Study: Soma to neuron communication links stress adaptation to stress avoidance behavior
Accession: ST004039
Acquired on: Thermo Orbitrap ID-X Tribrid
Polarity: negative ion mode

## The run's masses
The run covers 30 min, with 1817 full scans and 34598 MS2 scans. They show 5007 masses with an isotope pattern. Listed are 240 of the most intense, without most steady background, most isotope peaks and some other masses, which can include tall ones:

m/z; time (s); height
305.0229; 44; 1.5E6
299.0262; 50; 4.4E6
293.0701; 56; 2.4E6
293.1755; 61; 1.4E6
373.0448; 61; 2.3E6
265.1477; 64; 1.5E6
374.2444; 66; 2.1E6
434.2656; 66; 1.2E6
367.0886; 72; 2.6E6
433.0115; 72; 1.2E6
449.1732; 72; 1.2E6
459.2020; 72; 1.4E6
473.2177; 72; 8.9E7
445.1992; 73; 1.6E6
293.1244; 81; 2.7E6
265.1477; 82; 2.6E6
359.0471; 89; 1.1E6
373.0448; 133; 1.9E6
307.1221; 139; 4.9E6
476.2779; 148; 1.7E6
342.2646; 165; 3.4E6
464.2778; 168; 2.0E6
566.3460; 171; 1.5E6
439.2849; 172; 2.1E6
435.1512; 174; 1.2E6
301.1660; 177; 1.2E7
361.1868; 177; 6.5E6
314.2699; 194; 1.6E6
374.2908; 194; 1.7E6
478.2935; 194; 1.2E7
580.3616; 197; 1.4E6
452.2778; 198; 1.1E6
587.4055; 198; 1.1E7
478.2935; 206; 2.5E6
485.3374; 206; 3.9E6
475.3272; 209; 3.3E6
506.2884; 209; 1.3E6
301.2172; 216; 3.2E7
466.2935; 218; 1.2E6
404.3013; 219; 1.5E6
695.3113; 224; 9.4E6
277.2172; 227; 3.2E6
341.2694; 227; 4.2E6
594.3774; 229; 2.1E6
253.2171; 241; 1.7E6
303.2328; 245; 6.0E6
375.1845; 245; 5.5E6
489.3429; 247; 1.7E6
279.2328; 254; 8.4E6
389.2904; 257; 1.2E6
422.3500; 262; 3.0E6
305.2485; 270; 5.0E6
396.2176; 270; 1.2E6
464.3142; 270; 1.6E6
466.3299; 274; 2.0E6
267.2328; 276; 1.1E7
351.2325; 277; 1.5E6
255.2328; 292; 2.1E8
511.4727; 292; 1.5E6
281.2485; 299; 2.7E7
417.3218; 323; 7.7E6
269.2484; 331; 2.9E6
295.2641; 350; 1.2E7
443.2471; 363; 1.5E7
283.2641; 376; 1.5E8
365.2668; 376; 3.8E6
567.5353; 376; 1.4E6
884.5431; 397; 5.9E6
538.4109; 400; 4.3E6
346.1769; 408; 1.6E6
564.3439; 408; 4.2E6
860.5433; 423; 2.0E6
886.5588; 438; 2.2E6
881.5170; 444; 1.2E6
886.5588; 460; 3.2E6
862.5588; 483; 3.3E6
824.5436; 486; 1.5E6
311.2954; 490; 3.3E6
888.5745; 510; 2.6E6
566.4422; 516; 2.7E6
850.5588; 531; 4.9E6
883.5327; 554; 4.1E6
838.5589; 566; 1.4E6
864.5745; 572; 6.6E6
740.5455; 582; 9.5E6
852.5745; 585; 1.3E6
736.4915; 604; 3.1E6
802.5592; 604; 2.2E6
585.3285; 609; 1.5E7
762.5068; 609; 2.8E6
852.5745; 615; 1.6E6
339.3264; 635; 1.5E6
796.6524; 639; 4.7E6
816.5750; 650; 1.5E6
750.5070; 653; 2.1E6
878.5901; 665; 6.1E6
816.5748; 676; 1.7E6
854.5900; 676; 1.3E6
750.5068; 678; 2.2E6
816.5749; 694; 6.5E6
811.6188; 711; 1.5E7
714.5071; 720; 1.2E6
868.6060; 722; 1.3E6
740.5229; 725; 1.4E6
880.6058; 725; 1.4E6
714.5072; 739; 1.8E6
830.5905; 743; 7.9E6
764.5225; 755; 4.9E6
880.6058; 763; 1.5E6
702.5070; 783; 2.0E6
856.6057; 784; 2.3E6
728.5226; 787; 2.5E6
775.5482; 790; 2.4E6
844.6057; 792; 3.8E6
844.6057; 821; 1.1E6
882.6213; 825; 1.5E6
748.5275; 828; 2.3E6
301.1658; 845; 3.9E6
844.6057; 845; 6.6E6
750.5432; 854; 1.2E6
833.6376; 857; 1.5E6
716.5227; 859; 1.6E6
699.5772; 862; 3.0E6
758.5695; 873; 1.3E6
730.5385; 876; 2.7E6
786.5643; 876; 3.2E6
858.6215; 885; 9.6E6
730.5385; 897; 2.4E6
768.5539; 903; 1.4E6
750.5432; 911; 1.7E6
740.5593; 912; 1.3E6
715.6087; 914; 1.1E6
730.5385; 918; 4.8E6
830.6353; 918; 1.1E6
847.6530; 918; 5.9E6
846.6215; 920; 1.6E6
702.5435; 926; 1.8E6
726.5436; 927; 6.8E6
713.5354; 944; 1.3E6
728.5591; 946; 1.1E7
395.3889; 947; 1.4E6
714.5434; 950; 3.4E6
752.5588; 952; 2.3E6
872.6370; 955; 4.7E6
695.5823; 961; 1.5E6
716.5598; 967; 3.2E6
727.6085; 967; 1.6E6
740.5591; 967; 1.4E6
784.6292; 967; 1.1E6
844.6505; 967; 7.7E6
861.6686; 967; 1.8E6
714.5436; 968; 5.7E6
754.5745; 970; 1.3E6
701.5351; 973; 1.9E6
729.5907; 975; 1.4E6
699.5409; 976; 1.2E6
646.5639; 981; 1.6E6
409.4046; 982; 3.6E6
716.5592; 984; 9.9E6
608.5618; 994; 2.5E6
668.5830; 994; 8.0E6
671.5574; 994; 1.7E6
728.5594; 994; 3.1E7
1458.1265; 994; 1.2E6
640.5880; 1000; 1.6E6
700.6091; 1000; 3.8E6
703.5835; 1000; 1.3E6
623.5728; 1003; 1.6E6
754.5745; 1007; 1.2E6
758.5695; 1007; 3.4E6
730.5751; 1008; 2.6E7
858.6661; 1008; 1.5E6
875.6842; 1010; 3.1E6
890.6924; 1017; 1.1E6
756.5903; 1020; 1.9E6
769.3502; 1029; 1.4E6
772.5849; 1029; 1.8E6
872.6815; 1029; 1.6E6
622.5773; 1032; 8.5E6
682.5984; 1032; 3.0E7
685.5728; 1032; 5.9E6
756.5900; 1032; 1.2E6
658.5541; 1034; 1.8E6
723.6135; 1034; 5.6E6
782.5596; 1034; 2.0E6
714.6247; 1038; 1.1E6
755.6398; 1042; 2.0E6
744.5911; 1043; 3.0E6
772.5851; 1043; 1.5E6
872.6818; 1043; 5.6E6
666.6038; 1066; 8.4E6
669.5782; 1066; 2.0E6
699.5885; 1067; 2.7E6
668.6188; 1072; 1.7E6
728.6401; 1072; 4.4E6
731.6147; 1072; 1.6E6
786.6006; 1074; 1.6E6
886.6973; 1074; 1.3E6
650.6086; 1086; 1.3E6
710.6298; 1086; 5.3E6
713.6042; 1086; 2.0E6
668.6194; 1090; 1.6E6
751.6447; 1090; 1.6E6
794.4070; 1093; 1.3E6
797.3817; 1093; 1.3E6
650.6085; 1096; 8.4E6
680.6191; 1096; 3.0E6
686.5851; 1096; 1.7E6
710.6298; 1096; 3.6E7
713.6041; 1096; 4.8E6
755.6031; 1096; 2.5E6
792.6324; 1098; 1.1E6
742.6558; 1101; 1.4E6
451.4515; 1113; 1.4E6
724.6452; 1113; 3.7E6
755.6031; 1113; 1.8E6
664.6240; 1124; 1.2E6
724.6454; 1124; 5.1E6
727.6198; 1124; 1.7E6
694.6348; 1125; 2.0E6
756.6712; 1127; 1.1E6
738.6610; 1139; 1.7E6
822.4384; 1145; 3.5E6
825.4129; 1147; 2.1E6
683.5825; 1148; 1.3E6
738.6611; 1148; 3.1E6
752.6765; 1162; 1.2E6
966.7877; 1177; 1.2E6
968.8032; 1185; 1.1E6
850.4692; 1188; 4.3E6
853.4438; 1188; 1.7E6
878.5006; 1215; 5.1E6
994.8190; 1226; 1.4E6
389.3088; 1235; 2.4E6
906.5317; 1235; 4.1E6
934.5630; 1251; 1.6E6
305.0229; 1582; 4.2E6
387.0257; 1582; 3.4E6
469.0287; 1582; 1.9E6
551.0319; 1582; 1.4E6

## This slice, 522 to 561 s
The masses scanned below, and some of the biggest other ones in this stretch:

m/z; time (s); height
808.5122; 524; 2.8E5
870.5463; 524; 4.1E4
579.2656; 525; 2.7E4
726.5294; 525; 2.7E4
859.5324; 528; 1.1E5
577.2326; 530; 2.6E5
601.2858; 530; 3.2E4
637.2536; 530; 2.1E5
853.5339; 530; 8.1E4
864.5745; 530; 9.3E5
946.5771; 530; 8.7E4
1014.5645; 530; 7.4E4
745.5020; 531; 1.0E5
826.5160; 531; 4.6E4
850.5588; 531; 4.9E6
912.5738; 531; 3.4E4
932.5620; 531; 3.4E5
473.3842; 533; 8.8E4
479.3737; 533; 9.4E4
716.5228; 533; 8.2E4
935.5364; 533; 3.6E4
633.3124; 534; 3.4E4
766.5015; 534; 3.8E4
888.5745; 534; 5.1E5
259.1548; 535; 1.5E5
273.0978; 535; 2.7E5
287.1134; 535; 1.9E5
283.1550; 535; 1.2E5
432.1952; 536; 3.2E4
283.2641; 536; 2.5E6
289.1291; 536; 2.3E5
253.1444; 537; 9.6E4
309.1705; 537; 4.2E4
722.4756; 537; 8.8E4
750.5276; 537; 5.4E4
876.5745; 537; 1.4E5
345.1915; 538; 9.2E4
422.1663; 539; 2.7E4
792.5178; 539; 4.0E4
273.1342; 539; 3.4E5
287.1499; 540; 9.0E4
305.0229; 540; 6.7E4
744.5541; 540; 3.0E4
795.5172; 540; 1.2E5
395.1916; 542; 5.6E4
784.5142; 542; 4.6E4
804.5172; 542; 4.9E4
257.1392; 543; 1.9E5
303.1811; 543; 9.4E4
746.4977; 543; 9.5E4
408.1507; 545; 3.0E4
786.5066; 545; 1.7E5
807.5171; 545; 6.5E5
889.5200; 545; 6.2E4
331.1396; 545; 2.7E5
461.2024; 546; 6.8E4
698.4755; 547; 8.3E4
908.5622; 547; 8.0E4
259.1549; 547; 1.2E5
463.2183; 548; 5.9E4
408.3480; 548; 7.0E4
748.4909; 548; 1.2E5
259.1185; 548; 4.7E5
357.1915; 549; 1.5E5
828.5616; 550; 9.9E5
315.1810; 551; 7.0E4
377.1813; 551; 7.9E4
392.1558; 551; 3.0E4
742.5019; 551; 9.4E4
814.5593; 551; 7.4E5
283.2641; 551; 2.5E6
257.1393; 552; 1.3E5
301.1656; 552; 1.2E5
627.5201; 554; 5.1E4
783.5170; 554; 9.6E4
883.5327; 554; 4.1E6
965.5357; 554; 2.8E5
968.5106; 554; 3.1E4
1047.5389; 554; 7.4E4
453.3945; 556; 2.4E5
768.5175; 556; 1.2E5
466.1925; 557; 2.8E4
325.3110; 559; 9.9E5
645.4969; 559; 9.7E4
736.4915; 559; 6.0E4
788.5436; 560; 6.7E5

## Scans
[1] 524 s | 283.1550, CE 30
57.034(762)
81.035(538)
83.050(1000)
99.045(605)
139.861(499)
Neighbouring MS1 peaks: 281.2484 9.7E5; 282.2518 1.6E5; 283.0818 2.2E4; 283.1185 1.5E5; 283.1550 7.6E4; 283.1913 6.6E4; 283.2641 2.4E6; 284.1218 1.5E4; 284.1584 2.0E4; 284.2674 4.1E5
The ion is C15H23O5-. (p = 0.98).
Assigned peaks:
  57.034 C3H5O-
  81.035 C5H5O-
  83.050 C5H7O-
  99.045 C5H7O2-

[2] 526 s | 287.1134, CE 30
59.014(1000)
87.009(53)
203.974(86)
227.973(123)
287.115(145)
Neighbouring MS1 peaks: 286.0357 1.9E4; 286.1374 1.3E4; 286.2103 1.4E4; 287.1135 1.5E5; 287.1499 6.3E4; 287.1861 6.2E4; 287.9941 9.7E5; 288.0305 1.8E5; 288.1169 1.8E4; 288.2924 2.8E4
Tentative composition C13H19O7-. (p = 0.56).
Assigned peaks:
  59.014 C2H3O2-
  87.009 C3H3O3-
  287.115 precursor

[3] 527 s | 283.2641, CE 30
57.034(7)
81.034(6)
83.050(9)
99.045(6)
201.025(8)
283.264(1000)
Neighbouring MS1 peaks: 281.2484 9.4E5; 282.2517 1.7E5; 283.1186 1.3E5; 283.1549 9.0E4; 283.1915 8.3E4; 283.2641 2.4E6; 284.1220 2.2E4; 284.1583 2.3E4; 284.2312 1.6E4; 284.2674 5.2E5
Tentative composition C18H35O2-. Possibly formed in the source. (p = 0.72).
Assigned peaks:
  57.034 C3H5O-
  81.034 C5H5O-
  83.050 C5H7O-
  99.045 C5H7O2-
  283.264 precursor

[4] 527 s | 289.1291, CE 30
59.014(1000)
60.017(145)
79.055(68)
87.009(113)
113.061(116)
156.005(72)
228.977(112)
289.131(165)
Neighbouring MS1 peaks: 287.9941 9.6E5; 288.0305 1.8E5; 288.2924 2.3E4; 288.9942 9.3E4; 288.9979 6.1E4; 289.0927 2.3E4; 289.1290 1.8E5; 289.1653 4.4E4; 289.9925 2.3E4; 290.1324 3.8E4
Tentative composition C13H21O7-. (p = 0.80) The spectrum may be mixed.
Assigned peaks:
  59.014 C2H3O2-
  79.055 C6H7-
  87.009 C3H3O3-
  113.061 C6H9O2-
  289.131 precursor

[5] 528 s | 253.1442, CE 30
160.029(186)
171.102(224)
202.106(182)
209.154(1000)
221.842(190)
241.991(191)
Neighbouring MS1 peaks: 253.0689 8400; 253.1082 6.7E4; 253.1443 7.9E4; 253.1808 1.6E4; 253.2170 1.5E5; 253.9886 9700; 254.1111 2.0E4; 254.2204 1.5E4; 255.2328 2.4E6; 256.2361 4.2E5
C14H21O4-; most likely C14H22O4 as [M-H]-. No structure assigned. (p = 0.95).
Assigned peaks:
  171.102 C9H15O3- (loss of C5H6O)
  209.154 C13H21O2- (loss of CO2)
Ranked candidates for C14H22O4 [M-H]-:
  C=C1C(=O)OC(CCCCCCCC)C1C(=O)O, p=0.28
  4-methyl-2-octyl-5-oxo-2H-furan-3-carboxylic acid, CCCCCCCCC1OC(=O)C(C)=C1C(=O)O, p=0.05
  something else, p=0.67

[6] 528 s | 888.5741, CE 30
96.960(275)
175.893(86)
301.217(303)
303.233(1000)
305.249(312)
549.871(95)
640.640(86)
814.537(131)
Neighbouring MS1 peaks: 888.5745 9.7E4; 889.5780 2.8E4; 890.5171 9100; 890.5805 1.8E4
PC 20:4_20:4, C48H80NO8P, [M+CH3COO]-; phosphatidylcholine by its class-specific fragments. Double-bond positions are not determined.
Assigned peaks:
  301.217 C20H29O2-
  303.233 C20H31O2-
  305.249 C20H33O2-
  814.537 C47H77NO8P- (loss of C3H6O2)

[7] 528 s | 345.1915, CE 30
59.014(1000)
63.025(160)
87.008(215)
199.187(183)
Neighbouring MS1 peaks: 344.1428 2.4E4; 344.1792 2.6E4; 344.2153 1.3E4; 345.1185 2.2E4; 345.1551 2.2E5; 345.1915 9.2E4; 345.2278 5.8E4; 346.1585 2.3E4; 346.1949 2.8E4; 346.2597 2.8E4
Tentative composition C17H29O7-. (p = 0.58) The spectrum may be mixed.
Assigned peaks:
  59.014 C2H3O2-
  63.025 C5H3-
  87.008 C3H3O3-

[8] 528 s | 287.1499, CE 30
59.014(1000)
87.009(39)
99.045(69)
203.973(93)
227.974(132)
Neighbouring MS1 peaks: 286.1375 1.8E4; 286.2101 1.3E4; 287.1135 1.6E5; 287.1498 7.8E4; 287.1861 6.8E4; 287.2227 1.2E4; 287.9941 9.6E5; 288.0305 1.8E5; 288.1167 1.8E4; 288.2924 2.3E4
Tentative composition C14H23O6-. (p = 0.57) The spectrum may be mixed.
Assigned peaks:
  59.014 C2H3O2-
  99.045 C5H7O2-

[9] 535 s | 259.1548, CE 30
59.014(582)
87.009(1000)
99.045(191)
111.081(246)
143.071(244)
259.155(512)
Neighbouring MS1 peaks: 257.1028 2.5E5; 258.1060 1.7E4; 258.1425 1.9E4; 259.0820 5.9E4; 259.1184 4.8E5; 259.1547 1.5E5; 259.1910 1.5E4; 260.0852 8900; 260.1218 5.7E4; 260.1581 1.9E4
The ion is C13H23O5-. (p = 1.00).
Assigned peaks:
  59.014 C2H3O2-
  87.009 C3H3O3-
  99.045 C5H7O2-
  111.081 C7H11O-
  143.071 C7H11O3-
  259.155 precursor

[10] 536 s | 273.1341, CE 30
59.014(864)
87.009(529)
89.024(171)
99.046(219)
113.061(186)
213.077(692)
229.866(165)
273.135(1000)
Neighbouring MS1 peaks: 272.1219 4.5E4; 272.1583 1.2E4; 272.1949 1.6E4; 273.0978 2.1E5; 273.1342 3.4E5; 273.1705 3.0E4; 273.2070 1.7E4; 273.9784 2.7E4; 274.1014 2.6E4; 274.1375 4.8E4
The ion is C13H21O6-. (p = 1.00).
Assigned peaks:
  59.014 C2H3O2-
  87.009 C3H3O3-
  89.024 C3H5O3-
  99.046 C5H7O2-
  113.061 C6H9O2-
  213.077 C10H13O5- (loss of C3H8O)
  273.135 precursor

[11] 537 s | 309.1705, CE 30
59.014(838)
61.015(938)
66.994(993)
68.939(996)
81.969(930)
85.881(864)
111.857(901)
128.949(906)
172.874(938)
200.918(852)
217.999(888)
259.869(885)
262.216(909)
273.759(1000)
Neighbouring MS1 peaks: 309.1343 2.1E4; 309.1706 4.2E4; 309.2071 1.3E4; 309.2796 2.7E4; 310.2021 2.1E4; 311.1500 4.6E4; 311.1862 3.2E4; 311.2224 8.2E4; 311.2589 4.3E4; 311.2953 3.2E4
Tentative composition C17H25O5-. Another ion of the same compound would help confirm this. Much of the strong signal is not assigned to this ion. The spectrum may be mixed.

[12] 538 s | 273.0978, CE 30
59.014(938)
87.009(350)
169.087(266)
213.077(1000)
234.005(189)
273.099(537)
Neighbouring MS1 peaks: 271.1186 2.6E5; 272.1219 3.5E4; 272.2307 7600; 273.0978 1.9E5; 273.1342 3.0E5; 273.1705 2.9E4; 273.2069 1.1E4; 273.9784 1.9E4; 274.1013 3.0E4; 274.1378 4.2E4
The ion is C12H17O7-. (p = 0.99).
Assigned peaks:
  59.014 C2H3O2-
  87.009 C3H3O3-
  169.087 C9H13O3-
  213.077 C10H13O5- (loss of C2H4O2)
  273.099 precursor

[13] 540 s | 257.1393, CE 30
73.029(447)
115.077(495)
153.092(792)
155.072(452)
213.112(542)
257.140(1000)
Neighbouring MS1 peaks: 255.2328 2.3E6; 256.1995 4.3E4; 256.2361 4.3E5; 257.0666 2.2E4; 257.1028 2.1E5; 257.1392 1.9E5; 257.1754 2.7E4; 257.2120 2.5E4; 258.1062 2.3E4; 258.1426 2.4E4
The ion is C13H21O5-. (p = 0.93).
Assigned peaks:
  73.029 C3H5O2-
  115.077 C6H11O2-
  153.092 C9H13O2-
  155.072 C8H11O3-
  257.140 precursor
Ranked candidates for C13H22O5 [M-H]-:
  CC1=CC(=O)CC(C)(C)C1(O)C(O)C(O)C(C)O, p=0.07
  oxiran-2-ylmethyl 4,9-dihydroxy-2-methylnon-2-enoate, CC(=CC(O)CCCCCO)C(=O)OCC1CO1, p=0.05
  something else, p=0.88

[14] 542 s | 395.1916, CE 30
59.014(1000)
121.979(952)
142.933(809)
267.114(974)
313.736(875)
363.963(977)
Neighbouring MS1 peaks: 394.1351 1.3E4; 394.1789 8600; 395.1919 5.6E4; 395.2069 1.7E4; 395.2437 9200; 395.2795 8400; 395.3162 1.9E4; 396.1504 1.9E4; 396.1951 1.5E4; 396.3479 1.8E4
Tentative composition C17H31O10-. Another ion of the same compound would help confirm this. Much of the strong signal is not assigned to this ion. The spectrum may be mixed.

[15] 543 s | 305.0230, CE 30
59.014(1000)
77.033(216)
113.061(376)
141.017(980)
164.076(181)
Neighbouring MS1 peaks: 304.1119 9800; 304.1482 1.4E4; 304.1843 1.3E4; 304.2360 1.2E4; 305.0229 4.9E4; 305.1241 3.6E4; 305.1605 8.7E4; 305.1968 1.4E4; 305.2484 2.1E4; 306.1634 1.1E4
Likely salt cluster ion: C8H12O8Na3-. (p = 0.97) The spectrum may be mixed.

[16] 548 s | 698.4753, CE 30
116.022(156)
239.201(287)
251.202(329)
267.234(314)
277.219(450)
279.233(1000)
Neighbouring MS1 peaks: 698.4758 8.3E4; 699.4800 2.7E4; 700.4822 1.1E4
C38H69NO8P-; most likely C38H70NO8P as [M-H]-. No structure assigned. (p = 0.97). Class: Glycerophospholipids.
Assigned peaks:
  239.201 C15H27O2-
  251.202 C16H27O2-
  279.233 C18H31O2-

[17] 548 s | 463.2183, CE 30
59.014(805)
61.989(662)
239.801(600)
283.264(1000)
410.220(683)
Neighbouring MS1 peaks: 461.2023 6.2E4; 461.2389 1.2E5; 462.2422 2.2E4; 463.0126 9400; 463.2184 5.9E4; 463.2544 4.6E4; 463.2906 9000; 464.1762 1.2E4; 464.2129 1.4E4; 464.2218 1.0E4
Tentative composition C21H35O11-. Another ion of the same compound would help confirm this. Much of the strong signal is not assigned to this ion. The spectrum may be mixed.

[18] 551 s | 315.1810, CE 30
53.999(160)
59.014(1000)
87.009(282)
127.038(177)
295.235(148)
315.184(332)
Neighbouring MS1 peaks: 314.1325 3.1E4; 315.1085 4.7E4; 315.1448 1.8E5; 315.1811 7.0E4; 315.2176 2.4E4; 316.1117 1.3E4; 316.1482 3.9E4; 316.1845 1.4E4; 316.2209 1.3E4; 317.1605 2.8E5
The ion is C16H27O6-. (p = 0.99).
Assigned peaks:
  59.014 C2H3O2-
  87.009 C3H3O3-
  315.184 precursor

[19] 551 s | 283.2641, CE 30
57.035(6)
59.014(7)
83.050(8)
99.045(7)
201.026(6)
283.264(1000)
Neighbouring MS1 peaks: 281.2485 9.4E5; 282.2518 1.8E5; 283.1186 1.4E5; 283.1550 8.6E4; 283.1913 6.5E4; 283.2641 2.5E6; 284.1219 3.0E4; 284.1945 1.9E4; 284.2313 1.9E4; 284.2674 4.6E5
The ion is C18H35O2-. (p = 0.99). Class: Fatty Acyls. Possibly formed in the source.
Assigned peaks:
  57.035 C3H5O-
  59.014 C2H3O2-
  83.050 C5H7O-
  99.045 C5H7O2-
  283.264 precursor

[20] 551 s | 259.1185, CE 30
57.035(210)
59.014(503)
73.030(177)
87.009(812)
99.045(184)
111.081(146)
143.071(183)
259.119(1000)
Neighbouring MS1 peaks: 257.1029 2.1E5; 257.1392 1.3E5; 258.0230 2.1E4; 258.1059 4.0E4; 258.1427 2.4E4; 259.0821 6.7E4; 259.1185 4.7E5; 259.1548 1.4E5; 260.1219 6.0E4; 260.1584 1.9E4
The ion is C12H19O6-. (p = 1.00).
Assigned peaks:
  57.035 C3H5O-
  59.014 C2H3O2-
  73.030 C3H5O2-
  87.009 C3H3O3-
  99.045 C5H7O2-
  111.081 C7H11O-
  143.071 C7H11O3-
  259.119 precursor

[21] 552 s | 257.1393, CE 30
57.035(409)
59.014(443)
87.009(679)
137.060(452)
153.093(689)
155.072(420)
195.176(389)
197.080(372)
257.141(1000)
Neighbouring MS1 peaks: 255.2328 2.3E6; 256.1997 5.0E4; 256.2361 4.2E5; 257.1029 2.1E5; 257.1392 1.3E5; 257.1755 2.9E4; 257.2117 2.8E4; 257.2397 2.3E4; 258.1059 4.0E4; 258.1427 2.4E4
The ion is C13H21O5-. (p = 1.00).
Assigned peaks:
  57.035 C3H5O-
  59.014 C2H3O2-
  87.009 C3H3O3-
  137.060 C8H9O2-
  153.093 C9H13O2-
  155.072 C8H11O3-
  257.141 precursor

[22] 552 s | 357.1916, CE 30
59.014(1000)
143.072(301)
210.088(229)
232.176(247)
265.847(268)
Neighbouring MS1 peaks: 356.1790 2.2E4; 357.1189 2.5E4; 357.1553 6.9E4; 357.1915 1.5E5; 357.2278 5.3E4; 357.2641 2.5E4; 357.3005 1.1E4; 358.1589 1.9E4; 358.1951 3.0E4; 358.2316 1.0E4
The ion is C18H29O7-. (p = 0.93).
Assigned peaks:
  59.014 C2H3O2-
  143.072 C7H11O3-

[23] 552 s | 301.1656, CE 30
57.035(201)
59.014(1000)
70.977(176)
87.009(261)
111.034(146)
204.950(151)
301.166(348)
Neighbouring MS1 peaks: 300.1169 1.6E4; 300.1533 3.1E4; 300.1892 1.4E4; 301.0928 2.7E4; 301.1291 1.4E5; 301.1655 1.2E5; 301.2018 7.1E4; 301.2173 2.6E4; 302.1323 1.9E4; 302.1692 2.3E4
The ion is C15H25O6-. (p = 0.99).
Assigned peaks:
  57.035 C3H5O-
  59.014 C2H3O2-
  87.009 C3H3O3-
  301.166 precursor

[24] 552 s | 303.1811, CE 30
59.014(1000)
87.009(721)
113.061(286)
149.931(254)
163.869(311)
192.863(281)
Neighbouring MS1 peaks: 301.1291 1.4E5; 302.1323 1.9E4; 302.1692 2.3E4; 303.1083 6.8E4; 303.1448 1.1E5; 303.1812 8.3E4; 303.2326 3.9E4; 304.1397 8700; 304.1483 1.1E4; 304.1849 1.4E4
The ion is C15H27O6-. (p = 0.98).
Assigned peaks:
  59.014 C2H3O2-
  87.009 C3H3O3-
  113.061 C6H9O2-

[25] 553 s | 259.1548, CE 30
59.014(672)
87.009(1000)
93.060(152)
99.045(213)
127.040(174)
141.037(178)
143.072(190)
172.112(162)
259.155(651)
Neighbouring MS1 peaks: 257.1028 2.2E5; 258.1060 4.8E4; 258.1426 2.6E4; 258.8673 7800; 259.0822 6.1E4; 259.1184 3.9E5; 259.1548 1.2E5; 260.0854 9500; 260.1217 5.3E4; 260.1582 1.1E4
The ion is C13H23O5-. (p = 1.00).
Assigned peaks:
  59.014 C2H3O2-
  87.009 C3H3O3-
  99.045 C5H7O2-
  127.040 C6H7O3-
  143.072 C7H11O3-
  259.155 precursor

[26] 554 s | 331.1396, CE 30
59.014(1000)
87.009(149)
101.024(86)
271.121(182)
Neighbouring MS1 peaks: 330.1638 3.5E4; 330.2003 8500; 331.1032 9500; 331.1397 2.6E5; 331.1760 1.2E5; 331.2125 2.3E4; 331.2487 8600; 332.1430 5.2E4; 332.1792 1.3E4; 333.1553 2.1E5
The ion is C15H23O8-. (p = 0.99).
Assigned peaks:
  59.014 C2H3O2-
  87.009 C3H3O3-
  101.024 C4H5O3-

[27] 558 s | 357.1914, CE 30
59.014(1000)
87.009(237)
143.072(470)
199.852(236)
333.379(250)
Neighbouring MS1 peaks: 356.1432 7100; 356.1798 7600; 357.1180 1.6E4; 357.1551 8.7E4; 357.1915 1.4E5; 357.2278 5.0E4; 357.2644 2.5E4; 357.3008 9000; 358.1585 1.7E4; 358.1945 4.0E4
The ion is C18H29O7-. (p = 0.93).
Assigned peaks:
  59.014 C2H3O2-
  87.009 C3H3O3-
  143.072 C7H11O3-

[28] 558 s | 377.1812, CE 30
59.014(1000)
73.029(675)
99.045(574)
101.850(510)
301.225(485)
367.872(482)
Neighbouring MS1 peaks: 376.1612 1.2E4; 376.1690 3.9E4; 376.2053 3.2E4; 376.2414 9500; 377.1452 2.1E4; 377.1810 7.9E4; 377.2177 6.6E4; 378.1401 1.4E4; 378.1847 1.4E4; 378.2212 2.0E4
Tentative composition C17H29O9-. (p = 0.82) The spectrum may be mixed.
Assigned peaks:
  59.014 C2H3O2-
  73.029 C3H5O2-
  99.045 C5H7O2-

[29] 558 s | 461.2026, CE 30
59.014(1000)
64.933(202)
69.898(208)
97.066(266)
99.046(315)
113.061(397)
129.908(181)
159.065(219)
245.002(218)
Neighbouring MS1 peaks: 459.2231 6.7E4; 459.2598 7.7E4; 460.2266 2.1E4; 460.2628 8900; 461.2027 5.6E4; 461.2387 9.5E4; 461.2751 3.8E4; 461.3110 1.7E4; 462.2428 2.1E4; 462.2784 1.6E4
Tentative composition C21H33O11-. (p = 0.51) The spectrum may be mixed.
Assigned peaks:
  59.014 C2H3O2-
  97.066 C6H9O-
  99.046 C5H7O2-
  113.061 C6H9O2-

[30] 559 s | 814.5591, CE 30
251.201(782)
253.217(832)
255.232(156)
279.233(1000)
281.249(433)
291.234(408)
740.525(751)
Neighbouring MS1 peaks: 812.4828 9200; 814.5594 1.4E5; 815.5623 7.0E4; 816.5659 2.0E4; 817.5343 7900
[M+CH3COO]- of PC 34:3, C42H78NO8P (rule-based lipid annotation).
Assigned peaks:
  251.201 C16H27O2-
  253.217 C16H29O2-
  279.233 C18H31O2-
  281.249 C18H33O2-
  291.234 C19H31O2-
  740.525 C41H75NO8P- (loss of C3H6O2)

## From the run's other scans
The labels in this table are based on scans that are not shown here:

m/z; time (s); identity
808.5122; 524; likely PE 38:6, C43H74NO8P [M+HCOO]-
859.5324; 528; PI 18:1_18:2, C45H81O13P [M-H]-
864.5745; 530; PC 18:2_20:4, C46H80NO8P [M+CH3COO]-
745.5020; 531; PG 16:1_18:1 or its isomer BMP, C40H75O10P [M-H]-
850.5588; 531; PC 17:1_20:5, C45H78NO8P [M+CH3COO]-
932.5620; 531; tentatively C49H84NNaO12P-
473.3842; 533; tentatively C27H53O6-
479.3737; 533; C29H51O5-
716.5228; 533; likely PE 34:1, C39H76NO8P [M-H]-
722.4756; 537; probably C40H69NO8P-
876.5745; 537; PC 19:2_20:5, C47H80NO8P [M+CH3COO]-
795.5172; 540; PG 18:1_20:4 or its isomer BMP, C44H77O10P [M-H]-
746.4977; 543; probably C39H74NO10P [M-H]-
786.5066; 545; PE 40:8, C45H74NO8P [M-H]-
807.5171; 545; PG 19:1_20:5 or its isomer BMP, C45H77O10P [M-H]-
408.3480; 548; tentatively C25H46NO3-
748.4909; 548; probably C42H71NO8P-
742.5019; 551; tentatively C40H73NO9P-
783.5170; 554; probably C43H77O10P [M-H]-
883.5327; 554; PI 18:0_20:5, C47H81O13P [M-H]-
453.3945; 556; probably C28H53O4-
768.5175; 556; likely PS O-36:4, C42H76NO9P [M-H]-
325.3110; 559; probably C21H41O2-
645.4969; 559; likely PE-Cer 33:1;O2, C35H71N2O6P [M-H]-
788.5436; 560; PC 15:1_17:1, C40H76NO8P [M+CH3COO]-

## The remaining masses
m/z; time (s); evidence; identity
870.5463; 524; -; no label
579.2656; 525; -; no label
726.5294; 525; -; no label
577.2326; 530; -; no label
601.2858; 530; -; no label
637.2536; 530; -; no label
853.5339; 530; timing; probably [M+NO3]- of the molecule that gives 850.5588 (PC 17:1_20:5)
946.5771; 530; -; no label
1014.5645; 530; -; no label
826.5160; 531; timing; probably [M+Cl]- of the molecule that gives 850.5588 (PC 17:1_20:5)
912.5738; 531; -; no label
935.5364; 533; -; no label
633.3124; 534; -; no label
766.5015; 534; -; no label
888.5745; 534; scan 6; PC 20:4_20:4, C48H80NO8P [M+CH3COO]-
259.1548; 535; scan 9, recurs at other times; C13H23O5- (perhaps background, or a peak's tail)
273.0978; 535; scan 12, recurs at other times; C12H17O7- (perhaps background, or a peak's tail)
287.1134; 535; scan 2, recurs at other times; tentatively C13H19O7- (perhaps background, or a peak's tail)
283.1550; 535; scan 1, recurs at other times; C15H23O5- (perhaps background, or a peak's tail)
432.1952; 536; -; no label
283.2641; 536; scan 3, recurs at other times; tentatively C18H35O2- (perhaps background, or a peak's tail)
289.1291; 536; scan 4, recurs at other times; tentatively C13H21O7- (the spectrum may be mixed) (perhaps background, or a peak's tail)
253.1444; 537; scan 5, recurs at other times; probably C14H22O4 [M-H]- (perhaps background, or a peak's tail)
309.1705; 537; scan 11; tentatively C17H25O5- (the spectrum may be mixed)
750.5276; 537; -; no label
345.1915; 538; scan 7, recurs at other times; tentatively C17H29O7- (the spectrum may be mixed) (perhaps background, or a peak's tail)
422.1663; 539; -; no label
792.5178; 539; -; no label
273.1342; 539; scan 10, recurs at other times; C13H21O6- (perhaps background, or a peak's tail)
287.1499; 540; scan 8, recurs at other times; tentatively C14H23O6- (the spectrum may be mixed) (perhaps background, or a peak's tail)
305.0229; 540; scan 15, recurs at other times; probably a salt cluster ion (perhaps background, or a peak's tail)
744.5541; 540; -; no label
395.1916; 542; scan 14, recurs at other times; tentatively C17H31O10- (the spectrum may be mixed) (perhaps background, or a peak's tail)
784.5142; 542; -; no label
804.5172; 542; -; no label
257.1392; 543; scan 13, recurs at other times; C13H21O5- (perhaps background, or a peak's tail)
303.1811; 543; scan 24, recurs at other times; C15H27O6- (perhaps background, or a peak's tail)
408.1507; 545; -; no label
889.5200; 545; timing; probably [M-H+CH3COONa]- of the molecule that gives 807.5171 (PG 19:1_20:5 or its isomer BMP)
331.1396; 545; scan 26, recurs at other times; C15H23O8- (perhaps background, or a peak's tail)
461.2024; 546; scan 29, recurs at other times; tentatively C21H33O11- (the spectrum may be mixed) (perhaps background, or a peak's tail)
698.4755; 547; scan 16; probably C38H70NO8P [M-H]-
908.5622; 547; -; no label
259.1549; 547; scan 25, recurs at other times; C13H23O5- (perhaps background, or a peak's tail)
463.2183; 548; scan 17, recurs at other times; tentatively C21H35O11- (the spectrum may be mixed) (perhaps background, or a peak's tail)
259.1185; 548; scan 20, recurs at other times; C12H19O6- (perhaps background, or a peak's tail)
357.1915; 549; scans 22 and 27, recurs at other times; C18H29O7- (perhaps background, or a peak's tail)
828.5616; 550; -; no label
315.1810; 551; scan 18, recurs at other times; C16H27O6- (perhaps background, or a peak's tail)
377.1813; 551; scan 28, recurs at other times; tentatively C17H29O9- (the spectrum may be mixed) (perhaps background, or a peak's tail)
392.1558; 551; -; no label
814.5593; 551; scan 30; PC 34:3, C42H78NO8P [M+CH3COO]-
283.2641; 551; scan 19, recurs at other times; C18H35O2- (perhaps background, or a peak's tail)
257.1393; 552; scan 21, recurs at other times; C13H21O5- (perhaps background, or a peak's tail)
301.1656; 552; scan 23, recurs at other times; C15H25O6- (perhaps background, or a peak's tail)
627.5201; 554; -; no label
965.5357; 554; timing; probably [M-H+CH3COONa]- of the molecule that gives 883.5327 (PI 18:0_20:5)
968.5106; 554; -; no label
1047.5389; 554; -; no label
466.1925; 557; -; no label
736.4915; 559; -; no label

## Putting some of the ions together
- At 531 s, 3 masses probably come from one molecule, PC 17:1_20:5 (C45H78NO8P): 850.5588 [M+CH3COO]-, 826.5160 [M+Cl]- and 853.5339 [M+NO3]-.
- At 545 s, 2 masses probably come from one molecule, PG 19:1_20:5 or its isomer BMP (C45H77O10P): 807.5171 [M-H]- and 889.5200 [M-H+CH3COONa]-.
- At 554 s, 2 masses probably come from one molecule, PI 18:0_20:5 (C47H81O13P): 883.5327 [M-H]- and 965.5357 [M-H+CH3COONa]-.